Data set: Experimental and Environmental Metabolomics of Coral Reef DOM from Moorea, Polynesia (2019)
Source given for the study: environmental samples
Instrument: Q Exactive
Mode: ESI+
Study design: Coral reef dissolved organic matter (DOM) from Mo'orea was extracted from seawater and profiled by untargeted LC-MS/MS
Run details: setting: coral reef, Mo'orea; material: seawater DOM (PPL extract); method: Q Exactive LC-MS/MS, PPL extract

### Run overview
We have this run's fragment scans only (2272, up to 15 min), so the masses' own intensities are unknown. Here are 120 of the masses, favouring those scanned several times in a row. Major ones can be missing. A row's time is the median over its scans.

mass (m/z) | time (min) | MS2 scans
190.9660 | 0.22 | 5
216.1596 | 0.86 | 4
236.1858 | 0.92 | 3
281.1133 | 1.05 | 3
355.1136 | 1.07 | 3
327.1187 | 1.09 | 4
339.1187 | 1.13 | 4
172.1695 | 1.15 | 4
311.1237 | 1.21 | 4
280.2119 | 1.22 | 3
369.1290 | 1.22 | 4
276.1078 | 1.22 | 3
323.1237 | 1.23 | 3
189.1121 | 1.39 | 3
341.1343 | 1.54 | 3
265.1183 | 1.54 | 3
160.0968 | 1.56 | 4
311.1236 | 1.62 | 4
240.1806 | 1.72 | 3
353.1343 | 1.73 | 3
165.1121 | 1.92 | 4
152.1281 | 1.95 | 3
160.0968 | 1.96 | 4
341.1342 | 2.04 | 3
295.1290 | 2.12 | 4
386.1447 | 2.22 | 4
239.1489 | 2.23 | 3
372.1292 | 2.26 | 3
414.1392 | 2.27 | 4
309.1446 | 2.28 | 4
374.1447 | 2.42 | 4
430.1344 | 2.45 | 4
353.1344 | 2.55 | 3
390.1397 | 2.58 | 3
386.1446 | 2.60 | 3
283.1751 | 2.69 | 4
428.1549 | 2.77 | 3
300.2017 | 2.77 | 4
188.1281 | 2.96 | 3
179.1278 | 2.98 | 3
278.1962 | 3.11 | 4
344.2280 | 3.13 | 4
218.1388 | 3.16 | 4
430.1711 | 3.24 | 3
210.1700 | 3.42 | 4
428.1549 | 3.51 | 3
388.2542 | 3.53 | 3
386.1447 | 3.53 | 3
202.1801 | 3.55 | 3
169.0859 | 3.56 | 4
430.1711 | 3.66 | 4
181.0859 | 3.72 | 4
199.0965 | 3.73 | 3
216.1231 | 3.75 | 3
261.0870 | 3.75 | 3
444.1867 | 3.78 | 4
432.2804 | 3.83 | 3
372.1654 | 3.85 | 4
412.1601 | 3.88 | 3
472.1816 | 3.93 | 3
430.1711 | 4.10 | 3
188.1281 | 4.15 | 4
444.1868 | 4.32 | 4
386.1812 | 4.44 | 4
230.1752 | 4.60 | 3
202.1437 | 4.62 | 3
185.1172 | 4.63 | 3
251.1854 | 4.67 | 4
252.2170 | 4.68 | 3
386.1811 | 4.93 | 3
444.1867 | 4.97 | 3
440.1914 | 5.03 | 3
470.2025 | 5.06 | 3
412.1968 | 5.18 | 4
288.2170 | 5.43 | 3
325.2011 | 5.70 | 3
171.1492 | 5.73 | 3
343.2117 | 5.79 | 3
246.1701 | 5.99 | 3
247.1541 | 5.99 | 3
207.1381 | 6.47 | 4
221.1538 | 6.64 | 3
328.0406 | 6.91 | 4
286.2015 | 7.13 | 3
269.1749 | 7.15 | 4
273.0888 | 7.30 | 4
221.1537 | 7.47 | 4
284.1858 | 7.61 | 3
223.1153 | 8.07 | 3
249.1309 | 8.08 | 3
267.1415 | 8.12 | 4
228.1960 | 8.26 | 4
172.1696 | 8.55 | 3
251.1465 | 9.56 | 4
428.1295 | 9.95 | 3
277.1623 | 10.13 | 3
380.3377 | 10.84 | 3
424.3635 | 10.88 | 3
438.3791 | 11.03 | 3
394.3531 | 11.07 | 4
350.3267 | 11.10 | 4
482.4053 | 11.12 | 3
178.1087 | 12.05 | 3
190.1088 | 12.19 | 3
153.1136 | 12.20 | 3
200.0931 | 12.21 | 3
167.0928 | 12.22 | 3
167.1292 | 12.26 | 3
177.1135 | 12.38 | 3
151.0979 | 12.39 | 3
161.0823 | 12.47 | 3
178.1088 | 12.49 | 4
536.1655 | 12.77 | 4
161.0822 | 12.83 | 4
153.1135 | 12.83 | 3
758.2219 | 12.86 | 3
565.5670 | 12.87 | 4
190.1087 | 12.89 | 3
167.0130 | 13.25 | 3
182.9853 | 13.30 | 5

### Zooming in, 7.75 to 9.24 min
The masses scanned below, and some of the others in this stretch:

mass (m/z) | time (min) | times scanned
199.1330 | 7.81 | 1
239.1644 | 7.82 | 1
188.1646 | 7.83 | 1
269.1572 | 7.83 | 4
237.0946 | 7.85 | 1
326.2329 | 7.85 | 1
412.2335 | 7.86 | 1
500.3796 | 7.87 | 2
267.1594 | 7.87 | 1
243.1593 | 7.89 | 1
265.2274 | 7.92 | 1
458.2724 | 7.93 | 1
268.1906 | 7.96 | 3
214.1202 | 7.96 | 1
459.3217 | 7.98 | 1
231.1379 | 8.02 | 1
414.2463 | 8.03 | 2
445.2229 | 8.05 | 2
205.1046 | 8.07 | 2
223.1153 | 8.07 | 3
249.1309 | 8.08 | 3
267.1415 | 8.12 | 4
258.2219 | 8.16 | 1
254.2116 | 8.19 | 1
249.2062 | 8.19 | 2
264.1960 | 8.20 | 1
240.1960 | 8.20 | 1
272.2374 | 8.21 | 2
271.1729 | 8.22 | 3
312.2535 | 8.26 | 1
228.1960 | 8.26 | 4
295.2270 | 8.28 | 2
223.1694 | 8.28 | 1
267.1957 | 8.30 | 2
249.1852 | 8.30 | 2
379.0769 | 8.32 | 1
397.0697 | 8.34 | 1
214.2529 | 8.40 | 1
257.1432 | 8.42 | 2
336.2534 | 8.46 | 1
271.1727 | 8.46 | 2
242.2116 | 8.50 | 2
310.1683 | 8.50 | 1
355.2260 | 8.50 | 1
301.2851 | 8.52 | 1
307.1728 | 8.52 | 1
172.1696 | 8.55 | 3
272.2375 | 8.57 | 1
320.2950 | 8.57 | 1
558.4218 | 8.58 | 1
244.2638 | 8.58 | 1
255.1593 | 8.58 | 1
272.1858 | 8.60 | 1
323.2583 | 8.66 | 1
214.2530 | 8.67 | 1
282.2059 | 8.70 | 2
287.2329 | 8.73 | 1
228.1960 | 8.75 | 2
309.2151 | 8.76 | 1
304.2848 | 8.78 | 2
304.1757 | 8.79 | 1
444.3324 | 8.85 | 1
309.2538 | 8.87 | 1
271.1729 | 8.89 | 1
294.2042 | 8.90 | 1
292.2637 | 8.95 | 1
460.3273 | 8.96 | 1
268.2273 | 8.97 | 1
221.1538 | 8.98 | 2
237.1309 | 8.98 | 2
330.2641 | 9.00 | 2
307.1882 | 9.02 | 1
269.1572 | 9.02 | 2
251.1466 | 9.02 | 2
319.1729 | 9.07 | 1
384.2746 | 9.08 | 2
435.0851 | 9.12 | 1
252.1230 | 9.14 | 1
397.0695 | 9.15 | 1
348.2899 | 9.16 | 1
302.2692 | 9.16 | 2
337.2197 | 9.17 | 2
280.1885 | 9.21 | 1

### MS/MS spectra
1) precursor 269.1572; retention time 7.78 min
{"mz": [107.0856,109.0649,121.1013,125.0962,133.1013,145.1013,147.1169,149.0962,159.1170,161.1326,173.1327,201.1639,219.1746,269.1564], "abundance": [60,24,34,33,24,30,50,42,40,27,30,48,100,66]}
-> Likely formula C15H24O2S ([M+H]+, ion C15H25O2S+).
Fragment ions:
269.1564 C15H25O2S+ (precursor)
219.1746 C15H23O+ loss of H2OS
201.1639 C15H21+
173.1327 C13H17+
161.1326 C12H17+ loss of C3H8O2S
159.1170 C12H15+
149.0962 C10H13O+ loss of C5H12OS
147.1169 C11H15+ loss of C4H10O2S
145.1013 C11H13+
133.1013 C10H13+ loss of C5H12O2S
125.0962 C8H13O+ loss of C7H12OS
121.1013 C9H13+ loss of C6H12O2S
109.0649 C7H9O+ loss of C8H16OS
107.0856 C8H11+ loss of C7H14O2S

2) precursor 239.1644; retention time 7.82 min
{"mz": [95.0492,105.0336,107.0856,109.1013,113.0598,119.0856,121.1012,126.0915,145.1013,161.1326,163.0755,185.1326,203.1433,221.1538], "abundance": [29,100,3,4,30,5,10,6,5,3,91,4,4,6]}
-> Likely formula C14H22O3 ([M+H]+, ion C14H23O3+).
Fragment ions:
221.1538 C14H21O2+ loss of H2O
203.1433 C14H19O+ loss of 2 H2O
145.1013 C11H13+
121.1012 C9H13+ loss of C5H10O3
119.0856 C9H11+ loss of C5H12O3
113.0598 C6H9O2+ loss of C8H14O
105.0336 C7H5O+
95.0492 C6H7O+ loss of C8H16O2

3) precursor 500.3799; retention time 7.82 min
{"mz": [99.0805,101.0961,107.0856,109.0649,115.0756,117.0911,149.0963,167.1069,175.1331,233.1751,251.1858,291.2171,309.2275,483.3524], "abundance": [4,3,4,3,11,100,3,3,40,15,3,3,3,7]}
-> [M+NH4]+ of C24H50O9, probably PPG (8), CC(O)COC(C)COC(C)COC(C)COC(C)COC(C)COC(C)COC(C)CO.
Fragment ions:
483.3524 C24H51O9+ loss of NH3
233.1751 C12H25O4+
175.1331 C9H19O3+
117.0911 C6H13O2+
115.0756 C6H11O2+
99.0805 C6H11O+
Ranked candidates for C24H50O9 [M+NH4]+:
PPG (8), CC(O)COC(C)COC(C)COC(C)COC(C)COC(C)COC(C)COC(C)CO: 0.75
OCCCOCCCOCCCOCCCOCCCOCCCOCCCOCCCO: 0.05
CC(O)COC(C)COC(C)COC(C)COCC(C)OCC(C)OCC(C)OCC(C)O: 0.04
none of these: 0.16

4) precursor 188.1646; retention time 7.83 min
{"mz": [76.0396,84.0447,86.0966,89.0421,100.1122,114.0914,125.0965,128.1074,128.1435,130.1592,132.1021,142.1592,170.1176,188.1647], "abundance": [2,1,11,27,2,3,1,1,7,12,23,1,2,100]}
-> The ion is C10H22NO2+. Likely class: Carboxylic acids and derivatives.
Fragment ions:
188.1647 C10H22NO2+ (precursor)
142.1592 C9H20N+ loss of CH2O2
132.1021 C6H14NO2+ loss of C4H8
130.1592 C8H20N+ loss of C2H2O2
128.1435 C8H18N+ loss of C2H4O2
114.0914 C6H12NO+ loss of C4H10O
100.1122 C6H14N+ loss of C4H8O2
86.0966 C5H12N+ loss of C5H10O2
76.0396 C2H6NO2+ loss of C8H16

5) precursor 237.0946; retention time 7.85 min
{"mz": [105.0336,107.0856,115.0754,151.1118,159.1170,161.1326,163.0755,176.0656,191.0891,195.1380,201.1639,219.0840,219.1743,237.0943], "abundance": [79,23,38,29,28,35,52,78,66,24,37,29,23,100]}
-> Likely formula C13H16O2S ([M+H]+, ion C13H17O2S+).
Fragment ions:
237.0943 C13H17O2S+ (precursor)
219.0840 C13H15OS+ loss of H2O
191.0891 C12H15S+ loss of CH2O2
176.0656 C11H12S+•
163.0755 C10H11O2+ loss of C3H6S
161.1326 C12H17+ loss of CO2S
159.1170 C12H15+ loss of CH2O2S
151.1118 C10H15O+ loss of C3H2OS
115.0754 C6H11O2+ loss of C7H6S
107.0856 C8H11+ loss of C5H6O2S
105.0336 C7H5O+ loss of C6H12OS

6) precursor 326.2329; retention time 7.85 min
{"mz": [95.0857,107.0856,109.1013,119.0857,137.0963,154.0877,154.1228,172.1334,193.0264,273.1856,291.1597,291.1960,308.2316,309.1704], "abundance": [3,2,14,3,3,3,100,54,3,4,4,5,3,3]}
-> The ion is C18H32NO4+.
Fragment ions:
291.1960 C18H27O3+ loss of H2O + NH3
273.1856 C18H25O2+ loss of 2 H2O + NH3
172.1334 C9H18NO2+ loss of C9H14O2
154.1228 C9H16NO+ loss of C9H16O3
109.1013 C8H13+

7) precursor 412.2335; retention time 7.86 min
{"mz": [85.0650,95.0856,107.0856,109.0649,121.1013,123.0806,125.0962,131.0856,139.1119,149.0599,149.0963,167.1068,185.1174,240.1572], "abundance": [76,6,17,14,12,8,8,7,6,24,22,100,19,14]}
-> Likely formula C21H30O7 ([M+NH4]+, ion C21H34NO7+).
Fragment ions:
185.1174 C10H17O3+
167.1068 C10H15O2+
149.0963 C10H13O+
149.0599 C9H9O2+
139.1119 C9H15O+
131.0856 C10H11+
125.0962 C8H13O+
123.0806 C8H11O+
121.1013 C9H13+
109.0649 C7H9O+
107.0856 C8H11+
95.0856 C7H11+
85.0650 C5H9O+

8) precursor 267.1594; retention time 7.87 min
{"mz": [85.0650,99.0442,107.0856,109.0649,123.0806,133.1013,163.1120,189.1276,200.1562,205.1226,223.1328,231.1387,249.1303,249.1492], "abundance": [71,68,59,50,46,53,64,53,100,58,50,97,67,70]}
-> The ion is C15H23O4+.
Fragment ions:
249.1492 C15H21O3+ loss of H2O
231.1387 C15H19O2+ loss of 2 H2O
223.1328 C13H19O3+ loss of C2H4O
205.1226 C13H17O2+ loss of C2H6O2
189.1276 C13H17O+ loss of C2H6O3
163.1120 C11H15O+ loss of C4H8O3
133.1013 C10H13+ loss of C5H10O4
123.0806 C8H11O+ loss of C7H12O3
109.0649 C7H9O+ loss of C8H14O3
107.0856 C8H11+ loss of C7H12O4
99.0442 C5H7O2+ loss of C10H16O2
85.0650 C5H9O+ loss of C10H14O3

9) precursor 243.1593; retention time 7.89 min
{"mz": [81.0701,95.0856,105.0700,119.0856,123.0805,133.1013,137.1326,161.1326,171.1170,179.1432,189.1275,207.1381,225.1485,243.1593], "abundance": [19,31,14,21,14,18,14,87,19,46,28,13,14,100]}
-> A weak lead: FA 13:2;O2, C13H22O4, [M+H]+.
Fragment ions:
243.1593 C13H23O4+ (precursor)
225.1485 C13H21O3+ loss of H2O
207.1381 C13H19O2+ loss of 2 H2O
189.1275 C13H17O+ loss of 3 H2O
179.1432 C12H19O+ loss of CH2O2 + H2O
171.1170 C13H15+
161.1326 C12H17+
137.1326 C10H17+ loss of C3H6O4
133.1013 C10H13+
123.0805 C8H11O+ loss of C5H12O3
119.0856 C9H11+
105.0700 C8H9+
95.0856 C7H11+ loss of C6H12O4
81.0701 C6H9+ loss of C7H14O4

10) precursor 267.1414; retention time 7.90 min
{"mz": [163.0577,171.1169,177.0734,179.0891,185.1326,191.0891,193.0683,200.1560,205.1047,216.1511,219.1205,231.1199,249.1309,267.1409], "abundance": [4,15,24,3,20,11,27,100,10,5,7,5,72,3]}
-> The ion is C15H23O2S+.
Fragment ions:
267.1409 C15H23O2S+ (precursor)
249.1309 C15H21OS+ loss of H2O
231.1199 C15H19S+ loss of 2 H2O
219.1205 C14H19S+ loss of CH4O2
205.1047 C13H17S+ loss of C2H6O2
200.1560 C15H20+•
193.0683 C11H13OS+ loss of C4H10O
191.0891 C12H15S+ loss of C3H8O2
185.1326 C14H17+
177.0734 C11H13S+ loss of C4H10O2
171.1169 C13H15+
163.0577 C10H11S+ loss of C5H12O2

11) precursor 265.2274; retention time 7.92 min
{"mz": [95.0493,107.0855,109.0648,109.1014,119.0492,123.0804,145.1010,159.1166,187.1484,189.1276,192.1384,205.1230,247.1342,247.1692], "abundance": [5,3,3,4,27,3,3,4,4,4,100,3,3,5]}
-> Ion formula probably C16H29N2O+. This spectrum alone may not be enough to confirm it.
Fragment ions:
192.1384 C12H18NO+ loss of C4H11N
119.0492 C8H7O+
95.0493 C6H7O+ loss of C10H22N2

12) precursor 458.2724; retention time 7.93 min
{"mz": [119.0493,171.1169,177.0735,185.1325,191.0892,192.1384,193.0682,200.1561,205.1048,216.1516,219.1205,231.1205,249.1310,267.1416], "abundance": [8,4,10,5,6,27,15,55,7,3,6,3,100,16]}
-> Ion formula probably C27H40NO3S+.
Fragment ions:
267.1416 C15H23O2S+ loss of C12H17NO
249.1310 C15H21OS+
219.1205 C14H19S+
205.1048 C13H17S+
200.1561 C15H20+•
193.0682 C11H13OS+
192.1384 C12H18NO+
191.0892 C12H15S+
185.1325 C14H17+
177.0735 C11H13S+
171.1169 C13H15+
119.0493 C8H7O+

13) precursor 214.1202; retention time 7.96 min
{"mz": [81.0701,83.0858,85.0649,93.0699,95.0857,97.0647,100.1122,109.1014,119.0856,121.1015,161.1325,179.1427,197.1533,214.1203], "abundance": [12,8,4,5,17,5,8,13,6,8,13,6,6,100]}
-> Ion formula probably C12H17NNaO+. A better scan would help confirm this.
Fragment ions:
214.1203 C12H17NNaO+ (precursor)
161.1325 C12H17+ loss of NNaO
121.1015 C9H13+ loss of C3H4NNaO
119.0856 C9H11+ loss of C3H6NNaO
109.1014 C8H13+ loss of C4H4NNaO
100.1122 C6H14N+ loss of C6H3NaO
97.0647 C6H9O+ loss of C6H8NNa
95.0857 C7H11+ loss of C5H6NNaO
93.0699 C7H9+ loss of C5H8NNaO
85.0649 C5H9O+ loss of C7H8NNa
83.0858 C6H11+ loss of C6H6NNaO
81.0701 C6H9+ loss of C6H8NNaO

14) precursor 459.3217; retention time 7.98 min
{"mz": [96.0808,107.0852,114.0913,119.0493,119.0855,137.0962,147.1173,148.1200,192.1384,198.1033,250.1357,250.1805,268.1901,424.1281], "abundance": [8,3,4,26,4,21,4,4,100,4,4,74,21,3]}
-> Ranked ion formulas (unconfirmed): C27H43N2O4+ 0.57. If right, neutral C27H42N2O4, [M+H]+. Under C27H43N2O4+: peaks explained: 268.1901 C15H26NO3+, 250.1805 C15H24NO2+, 192.1384 C12H18NO+, 137.0962 C9H13O+, 119.0493 C8H7O+, 114.0913 C6H12NO+, 96.0808 C6H10N+. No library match.

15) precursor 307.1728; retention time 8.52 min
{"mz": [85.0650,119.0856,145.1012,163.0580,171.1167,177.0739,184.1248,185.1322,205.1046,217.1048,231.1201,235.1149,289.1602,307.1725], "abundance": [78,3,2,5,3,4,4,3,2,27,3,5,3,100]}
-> Ion formula probably C18H27O2S+.
Fragment ions:
307.1725 C18H27O2S+ (precursor)
235.1149 C14H19OS+ loss of C4H8O
217.1048 C14H17S+ loss of C4H10O2
177.0739 C11H13S+ loss of C7H14O2
163.0580 C10H11S+ loss of C8H16O2
85.0650 C5H9O+

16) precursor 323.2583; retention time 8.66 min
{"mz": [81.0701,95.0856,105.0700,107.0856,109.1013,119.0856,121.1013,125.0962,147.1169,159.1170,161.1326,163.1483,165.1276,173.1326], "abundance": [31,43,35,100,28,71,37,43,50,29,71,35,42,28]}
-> The ion is C20H35O3+.
Fragment ions:
173.1326 C13H17+
165.1276 C11H17O+ loss of C9H18O2
163.1483 C12H19+ loss of C8H16O3
161.1326 C12H17+ loss of C8H18O3
159.1170 C12H15+
147.1169 C11H15+ loss of C9H20O3
125.0962 C8H13O+ loss of C12H22O2
121.1013 C9H13+
119.0856 C9H11+
109.1013 C8H13+
107.0856 C8H11+
105.0700 C8H9+
95.0856 C7H11+
81.0701 C6H9+

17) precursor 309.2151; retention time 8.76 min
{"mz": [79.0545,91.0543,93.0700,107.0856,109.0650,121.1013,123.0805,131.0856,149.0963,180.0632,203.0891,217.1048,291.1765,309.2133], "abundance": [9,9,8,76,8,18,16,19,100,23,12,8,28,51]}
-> Likely formula C15H30N2O3 ([M+Na]+, ion C15H30N2NaO3+). Another ion of the same compound would help confirm this.
Fragment ions:
309.2133 C15H30N2NaO3+ (precursor)
180.0632 C7H11NNaO3+ loss of C8H19N
149.0963 C10H13O+
131.0856 C10H11+
123.0805 C8H11O+
121.1013 C9H13+
109.0650 C7H9O+
107.0856 C8H11+
93.0700 C7H9+
91.0543 C7H7+
79.0545 C6H7+

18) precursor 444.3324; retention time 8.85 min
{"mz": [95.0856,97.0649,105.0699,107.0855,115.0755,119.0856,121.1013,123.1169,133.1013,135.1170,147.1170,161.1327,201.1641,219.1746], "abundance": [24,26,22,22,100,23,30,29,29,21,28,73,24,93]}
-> Likely formula C24H42O6 ([M+NH4]+, ion C24H46NO6+).
Fragment ions:
219.1746 C15H23O+
201.1641 C15H21+
161.1327 C12H17+
147.1170 C11H15+
135.1170 C10H15+
133.1013 C10H13+
123.1169 C9H15+
121.1013 C9H13+
119.0856 C9H11+
115.0755 C6H11O2+
107.0855 C8H11+
105.0699 C8H9+
97.0649 C6H9O+
95.0856 C7H11+

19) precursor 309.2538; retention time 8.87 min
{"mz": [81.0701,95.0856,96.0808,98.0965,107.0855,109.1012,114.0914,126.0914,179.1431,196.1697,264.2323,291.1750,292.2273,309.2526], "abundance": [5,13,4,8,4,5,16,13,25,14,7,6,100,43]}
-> The ion is C18H33N2O2+.
Fragment ions:
309.2526 C18H33N2O2+ (precursor)
292.2273 C18H30NO2+ loss of NH3
264.2323 C17H30NO+ loss of CH3NO
196.1697 C12H22NO+ loss of C6H11NO
179.1431 C12H19O+ loss of C6H14N2O
126.0914 C7H12NO+ loss of C11H21NO
114.0914 C6H12NO+ loss of C12H21NO
109.1012 C8H13+
107.0855 C8H11+
98.0965 C6H12N+
96.0808 C6H10N+
95.0856 C7H11+
81.0701 C6H9+

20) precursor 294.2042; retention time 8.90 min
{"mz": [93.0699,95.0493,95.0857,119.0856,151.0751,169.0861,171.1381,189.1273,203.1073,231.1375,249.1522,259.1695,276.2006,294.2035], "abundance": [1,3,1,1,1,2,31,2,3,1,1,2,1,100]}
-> Likely formula C15H29NO3 ([M+Na]+, ion C15H29NNaO3+). Another ion of the same compound would help confirm this.
Fragment ions:
294.2035 C15H29NNaO3+ (precursor)
189.1273 C13H17O+
171.1381 C10H19O2+ loss of C5H10NNaO
169.0861 C9H13O3+
151.0751 C9H11O2+
119.0856 C9H11+
95.0857 C7H11+ loss of C8H18NNaO3
95.0493 C6H7O+
93.0699 C7H9+

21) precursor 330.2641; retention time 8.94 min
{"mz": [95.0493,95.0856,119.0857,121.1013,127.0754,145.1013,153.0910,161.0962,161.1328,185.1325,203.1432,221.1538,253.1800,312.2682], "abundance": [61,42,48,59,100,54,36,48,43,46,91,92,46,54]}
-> The ion is C18H36NO4+. A better scan would help confirm this.
Fragment ions:
253.1800 C15H25O3+
161.1328 C12H17+
161.0962 C11H13O+
153.0910 C9H13O2+
145.1013 C11H13+
127.0754 C7H11O2+
121.1013 C9H13+
119.0857 C9H11+
95.0856 C7H11+
95.0493 C6H7O+

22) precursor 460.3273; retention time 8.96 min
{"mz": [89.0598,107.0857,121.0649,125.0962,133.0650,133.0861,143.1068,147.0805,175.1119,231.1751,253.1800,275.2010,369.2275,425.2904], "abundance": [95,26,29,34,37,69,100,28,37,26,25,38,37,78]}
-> Ion formula probably C24H46NO7+. Another ion of the same compound would help confirm this.
Fragment ions:
425.2904 C24H41O6+ loss of H2O + NH3
253.1800 C15H25O3+
231.1751 C16H23O+
175.1119 C12H15O+
147.0805 C10H11O+
143.1068 C8H15O2+
133.0650 C9H9O+
125.0962 C8H13O+
121.0649 C8H9O+
107.0857 C8H11+

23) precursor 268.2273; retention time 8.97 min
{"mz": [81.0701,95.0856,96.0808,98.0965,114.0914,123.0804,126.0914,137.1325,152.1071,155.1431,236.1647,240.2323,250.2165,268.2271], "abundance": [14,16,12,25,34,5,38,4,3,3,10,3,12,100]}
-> The ion is C16H30NO2+.
Fragment ions:
268.2271 C16H30NO2+ (precursor)
250.2165 C16H28NO+ loss of H2O
240.2323 C15H30NO+ loss of CO
155.1431 C10H19O+ loss of C6H11NO
152.1071 C9H14NO+ loss of C7H16O
137.1325 C10H17+ loss of C6H13NO2
126.0914 C7H12NO+ loss of C9H18O
123.0804 C8H11O+ loss of C8H19NO
114.0914 C6H12NO+ loss of C10H18O
98.0965 C6H12N+ loss of C10H18O2
96.0808 C6H10N+ loss of C10H20O2
95.0856 C7H11+ loss of C9H19NO2
81.0701 C6H9+ loss of C10H21NO2

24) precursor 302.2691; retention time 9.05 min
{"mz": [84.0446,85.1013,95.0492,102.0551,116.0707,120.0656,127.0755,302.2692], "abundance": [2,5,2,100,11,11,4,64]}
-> Tentatively CCCCCCCCCCCCCNC(C(=O)O)C(C)O or a related isomer (C17H35NO3, [M+H]+). Likely class: Carboxylic acids and derivatives.
Fragment ions:
302.2692 C17H36NO3+ (precursor)
120.0656 C4H10NO3+ loss of C13H26
116.0707 C5H10NO2+ loss of C12H26O
102.0551 C4H8NO2+
85.1013 C6H13+

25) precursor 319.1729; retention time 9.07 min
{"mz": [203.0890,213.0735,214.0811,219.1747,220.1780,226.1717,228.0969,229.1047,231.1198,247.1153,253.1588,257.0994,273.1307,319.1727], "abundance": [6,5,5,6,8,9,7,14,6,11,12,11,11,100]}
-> Precursor loses C2H6O to 273.1307. No confident formula. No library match.

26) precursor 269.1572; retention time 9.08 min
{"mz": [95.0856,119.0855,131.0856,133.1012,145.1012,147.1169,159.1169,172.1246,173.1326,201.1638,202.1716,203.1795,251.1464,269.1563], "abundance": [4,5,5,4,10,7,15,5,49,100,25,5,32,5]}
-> Ion formula probably C15H25O2S+.
Fragment ions:
269.1563 C15H25O2S+ (precursor)
251.1464 C15H23OS+ loss of H2O
203.1795 C15H23+ loss of H2O2S
202.1716 C15H22+•
201.1638 C15H21+
173.1326 C13H17+
159.1169 C12H15+
147.1169 C11H15+ loss of C4H10O2S
145.1012 C11H13+
133.1012 C10H13+ loss of C5H12O2S
131.0856 C10H11+
119.0855 C9H11+ loss of C6H14O2S
95.0856 C7H11+ loss of C8H14O2S

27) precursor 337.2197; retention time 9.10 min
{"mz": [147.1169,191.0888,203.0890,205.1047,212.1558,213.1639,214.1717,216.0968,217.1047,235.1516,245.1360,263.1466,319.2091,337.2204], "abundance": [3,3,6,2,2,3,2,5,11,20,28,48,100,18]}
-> Precursor loses H2O to 319.2091. Ranked ion formulas (unconfirmed): C20H33O2S+ 0.89. Under C20H33O2S+: fragments: 319.2091 C20H31OS+, 263.1466 C16H23OS+, 235.1516 C15H23S+. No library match.

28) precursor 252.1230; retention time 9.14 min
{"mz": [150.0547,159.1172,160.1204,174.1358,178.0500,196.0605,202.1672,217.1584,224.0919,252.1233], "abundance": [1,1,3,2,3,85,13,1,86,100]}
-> [M+H]+ of C13H17NO4, probably CCOC(=O)c1cc(C(=O)OCC)c(C)nc1C. Likely class: Pyridines and derivatives.
Fragment ions:
252.1233 C13H18NO4+ (precursor)
224.0919 C11H14NO4+ loss of C2H4
196.0605 C9H10NO4+ loss of C4H8
Ranked candidates for C13H17NO4 [M+H]+:
CCOC(=O)c1cc(C(=O)OCC)c(C)nc1C: 0.73
diethyl 2-ethylpyridine-3,5-dicarboxylate, CCOC(=O)c1cnc(CC)c(C(=O)OCC)c1: 0.08
none of these: 0.19

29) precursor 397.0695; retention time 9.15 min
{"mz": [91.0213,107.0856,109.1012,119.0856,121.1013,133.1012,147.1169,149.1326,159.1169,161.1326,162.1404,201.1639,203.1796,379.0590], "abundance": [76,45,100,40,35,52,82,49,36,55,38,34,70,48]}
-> Precursor loses H2O to 379.0590. Ranked ion formulas (unconfirmed): C16H22BrN4OS+ 0.54. If right, neutral C16H21BrN4OS, [M+H]+. Under C16H22BrN4OS+: assigned ions: 379.0590 C16H20BrN4S+, 161.1326 C12H17+, 159.1169 C12H15+, 149.1326 C11H17+, 147.1169 C11H15+, 133.1012 C10H13+, 121.1013 C9H13+, 119.0856 C9H11+, 109.1012 C8H13+, 107.0856 C8H11+, 91.0213 C3H7OS+. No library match.

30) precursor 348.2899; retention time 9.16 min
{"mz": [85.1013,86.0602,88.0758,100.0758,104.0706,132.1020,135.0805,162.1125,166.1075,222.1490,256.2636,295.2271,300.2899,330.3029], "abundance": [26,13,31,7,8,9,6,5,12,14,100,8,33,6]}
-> Ion formula probably C22H38NO2+.
Fragment ions:
256.2636 C16H34NO+ loss of C6H4O
222.1490 C13H20NO2+ loss of C9H18
135.0805 C9H11O+
132.1020 C6H14NO2+
104.0706 C4H10NO2+
100.0758 C5H10NO+
88.0758 C4H10NO+
86.0602 C4H8NO+
85.1013 C6H13+

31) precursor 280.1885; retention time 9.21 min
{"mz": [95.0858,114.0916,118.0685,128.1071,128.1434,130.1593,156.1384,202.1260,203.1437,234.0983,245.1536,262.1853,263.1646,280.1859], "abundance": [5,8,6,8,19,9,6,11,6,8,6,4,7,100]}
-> By mass alone: 156.1384 C9H18NO+, 130.1593 C8H20N+, 128.1434 C8H18N+, 128.1071 C7H14NO+, 114.0916 C6H12NO+, 95.0858 C7H11+. No confident formula. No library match.

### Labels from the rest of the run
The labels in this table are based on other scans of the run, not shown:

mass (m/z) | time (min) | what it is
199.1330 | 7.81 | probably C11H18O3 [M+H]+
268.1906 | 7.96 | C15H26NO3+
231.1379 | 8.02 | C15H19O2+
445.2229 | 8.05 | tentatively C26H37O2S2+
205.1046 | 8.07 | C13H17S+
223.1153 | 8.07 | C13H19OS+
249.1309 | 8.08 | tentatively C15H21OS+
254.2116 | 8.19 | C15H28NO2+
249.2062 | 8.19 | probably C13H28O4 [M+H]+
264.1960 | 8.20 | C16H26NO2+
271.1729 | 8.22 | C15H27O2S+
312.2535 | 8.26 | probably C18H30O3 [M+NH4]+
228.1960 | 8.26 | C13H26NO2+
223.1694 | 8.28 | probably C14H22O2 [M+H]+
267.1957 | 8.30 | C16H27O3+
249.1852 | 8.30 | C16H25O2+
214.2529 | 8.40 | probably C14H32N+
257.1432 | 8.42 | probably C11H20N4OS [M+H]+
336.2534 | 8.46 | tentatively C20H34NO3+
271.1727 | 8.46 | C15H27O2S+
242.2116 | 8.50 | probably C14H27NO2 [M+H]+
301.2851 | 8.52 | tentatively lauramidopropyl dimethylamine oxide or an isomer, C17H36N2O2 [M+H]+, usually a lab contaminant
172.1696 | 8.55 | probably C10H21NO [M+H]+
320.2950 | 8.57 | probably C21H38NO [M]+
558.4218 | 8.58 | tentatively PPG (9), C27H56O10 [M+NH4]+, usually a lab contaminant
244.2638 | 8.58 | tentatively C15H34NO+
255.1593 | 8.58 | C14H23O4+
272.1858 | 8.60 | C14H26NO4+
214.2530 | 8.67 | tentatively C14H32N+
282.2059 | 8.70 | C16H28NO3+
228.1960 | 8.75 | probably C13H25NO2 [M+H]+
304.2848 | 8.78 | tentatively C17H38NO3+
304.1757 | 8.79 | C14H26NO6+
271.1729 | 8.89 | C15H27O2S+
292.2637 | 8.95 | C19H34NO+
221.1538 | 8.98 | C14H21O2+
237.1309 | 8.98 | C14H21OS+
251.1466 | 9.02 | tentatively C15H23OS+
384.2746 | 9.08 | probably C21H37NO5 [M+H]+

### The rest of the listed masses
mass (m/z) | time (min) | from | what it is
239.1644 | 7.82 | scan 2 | probably C14H22O3 [M+H]+
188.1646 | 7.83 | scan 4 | C10H22NO2+
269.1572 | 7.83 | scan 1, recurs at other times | probably C15H24O2S [M+H]+ (perhaps background, or a peak's tail)
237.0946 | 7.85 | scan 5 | probably C13H16O2S [M+H]+
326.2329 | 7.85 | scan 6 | C18H32NO4+
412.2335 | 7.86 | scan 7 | probably C21H30O7 [M+NH4]+
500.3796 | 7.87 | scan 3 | likely PPG (8), C24H50O9 [M+NH4]+, usually a lab contaminant
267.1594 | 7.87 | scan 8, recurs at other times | C15H23O4+ (perhaps background, or a peak's tail)
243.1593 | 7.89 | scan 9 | tentatively FA 13:2;O2, C13H22O4 [M+H]+
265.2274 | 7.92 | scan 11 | tentatively C16H29N2O+
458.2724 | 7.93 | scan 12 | tentatively C27H40NO3S+
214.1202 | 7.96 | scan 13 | tentatively C12H17NNaO+
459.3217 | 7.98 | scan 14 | unlabelled
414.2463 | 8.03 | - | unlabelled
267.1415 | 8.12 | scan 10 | C15H23O2S+
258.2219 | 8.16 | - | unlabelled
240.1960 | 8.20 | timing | probably [M+NH4]+ of the molecule that gives 223.1694 (C14H22O2)
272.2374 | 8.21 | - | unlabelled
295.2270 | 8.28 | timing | probably [M+H]+ of the molecule that gives 312.2535 (C18H30O3)
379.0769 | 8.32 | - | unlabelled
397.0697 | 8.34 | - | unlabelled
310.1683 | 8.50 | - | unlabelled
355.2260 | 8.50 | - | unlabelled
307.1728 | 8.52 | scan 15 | tentatively C18H27O2S+
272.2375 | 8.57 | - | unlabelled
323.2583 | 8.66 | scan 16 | C20H35O3+
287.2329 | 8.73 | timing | probably [M+H]+ of the molecule that gives 309.2151 (C15H30N2O3)
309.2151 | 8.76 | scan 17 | probably C15H30N2O3 [M+Na]+
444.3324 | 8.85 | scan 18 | probably C24H42O6 [M+NH4]+
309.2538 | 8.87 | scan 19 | C18H33N2O2+
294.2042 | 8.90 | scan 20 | probably C15H29NO3 [M+Na]+
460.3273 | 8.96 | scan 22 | tentatively C24H46NO7+
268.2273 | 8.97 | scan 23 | C16H30NO2+
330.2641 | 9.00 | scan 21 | probably C18H36NO4+
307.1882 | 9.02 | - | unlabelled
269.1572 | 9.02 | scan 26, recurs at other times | tentatively C15H25O2S+ (perhaps background, or a peak's tail)
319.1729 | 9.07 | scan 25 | unlabelled
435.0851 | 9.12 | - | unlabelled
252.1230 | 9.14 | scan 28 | likely CCOC(=O)c1cc(C(=O)OCC)c(C)nc1C, C13H17NO4 [M+H]+
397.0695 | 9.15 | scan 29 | unlabelled
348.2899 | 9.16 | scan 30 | tentatively C22H38NO2+
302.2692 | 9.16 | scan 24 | tentatively CCCCCCCCCCCCCNC(C(=O)O)C(C)O or an isomer, C17H35NO3 [M+H]+
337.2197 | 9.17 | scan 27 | unlabelled
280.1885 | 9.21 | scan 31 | unlabelled

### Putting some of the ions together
- At 8.26 min, 2 masses probably come from one molecule, C18H30O3: 312.2535 [M+NH4]+ and 295.2270 [M+H]+.
- At 8.28 min, 2 masses probably come from one molecule, C14H22O2: 223.1694 [M+H]+ and 240.1960 [M+NH4]+.
- At 8.76 min, 2 masses probably come from one molecule, C15H30N2O3: 309.2151 [M+Na]+ and 287.2329 [M+H]+.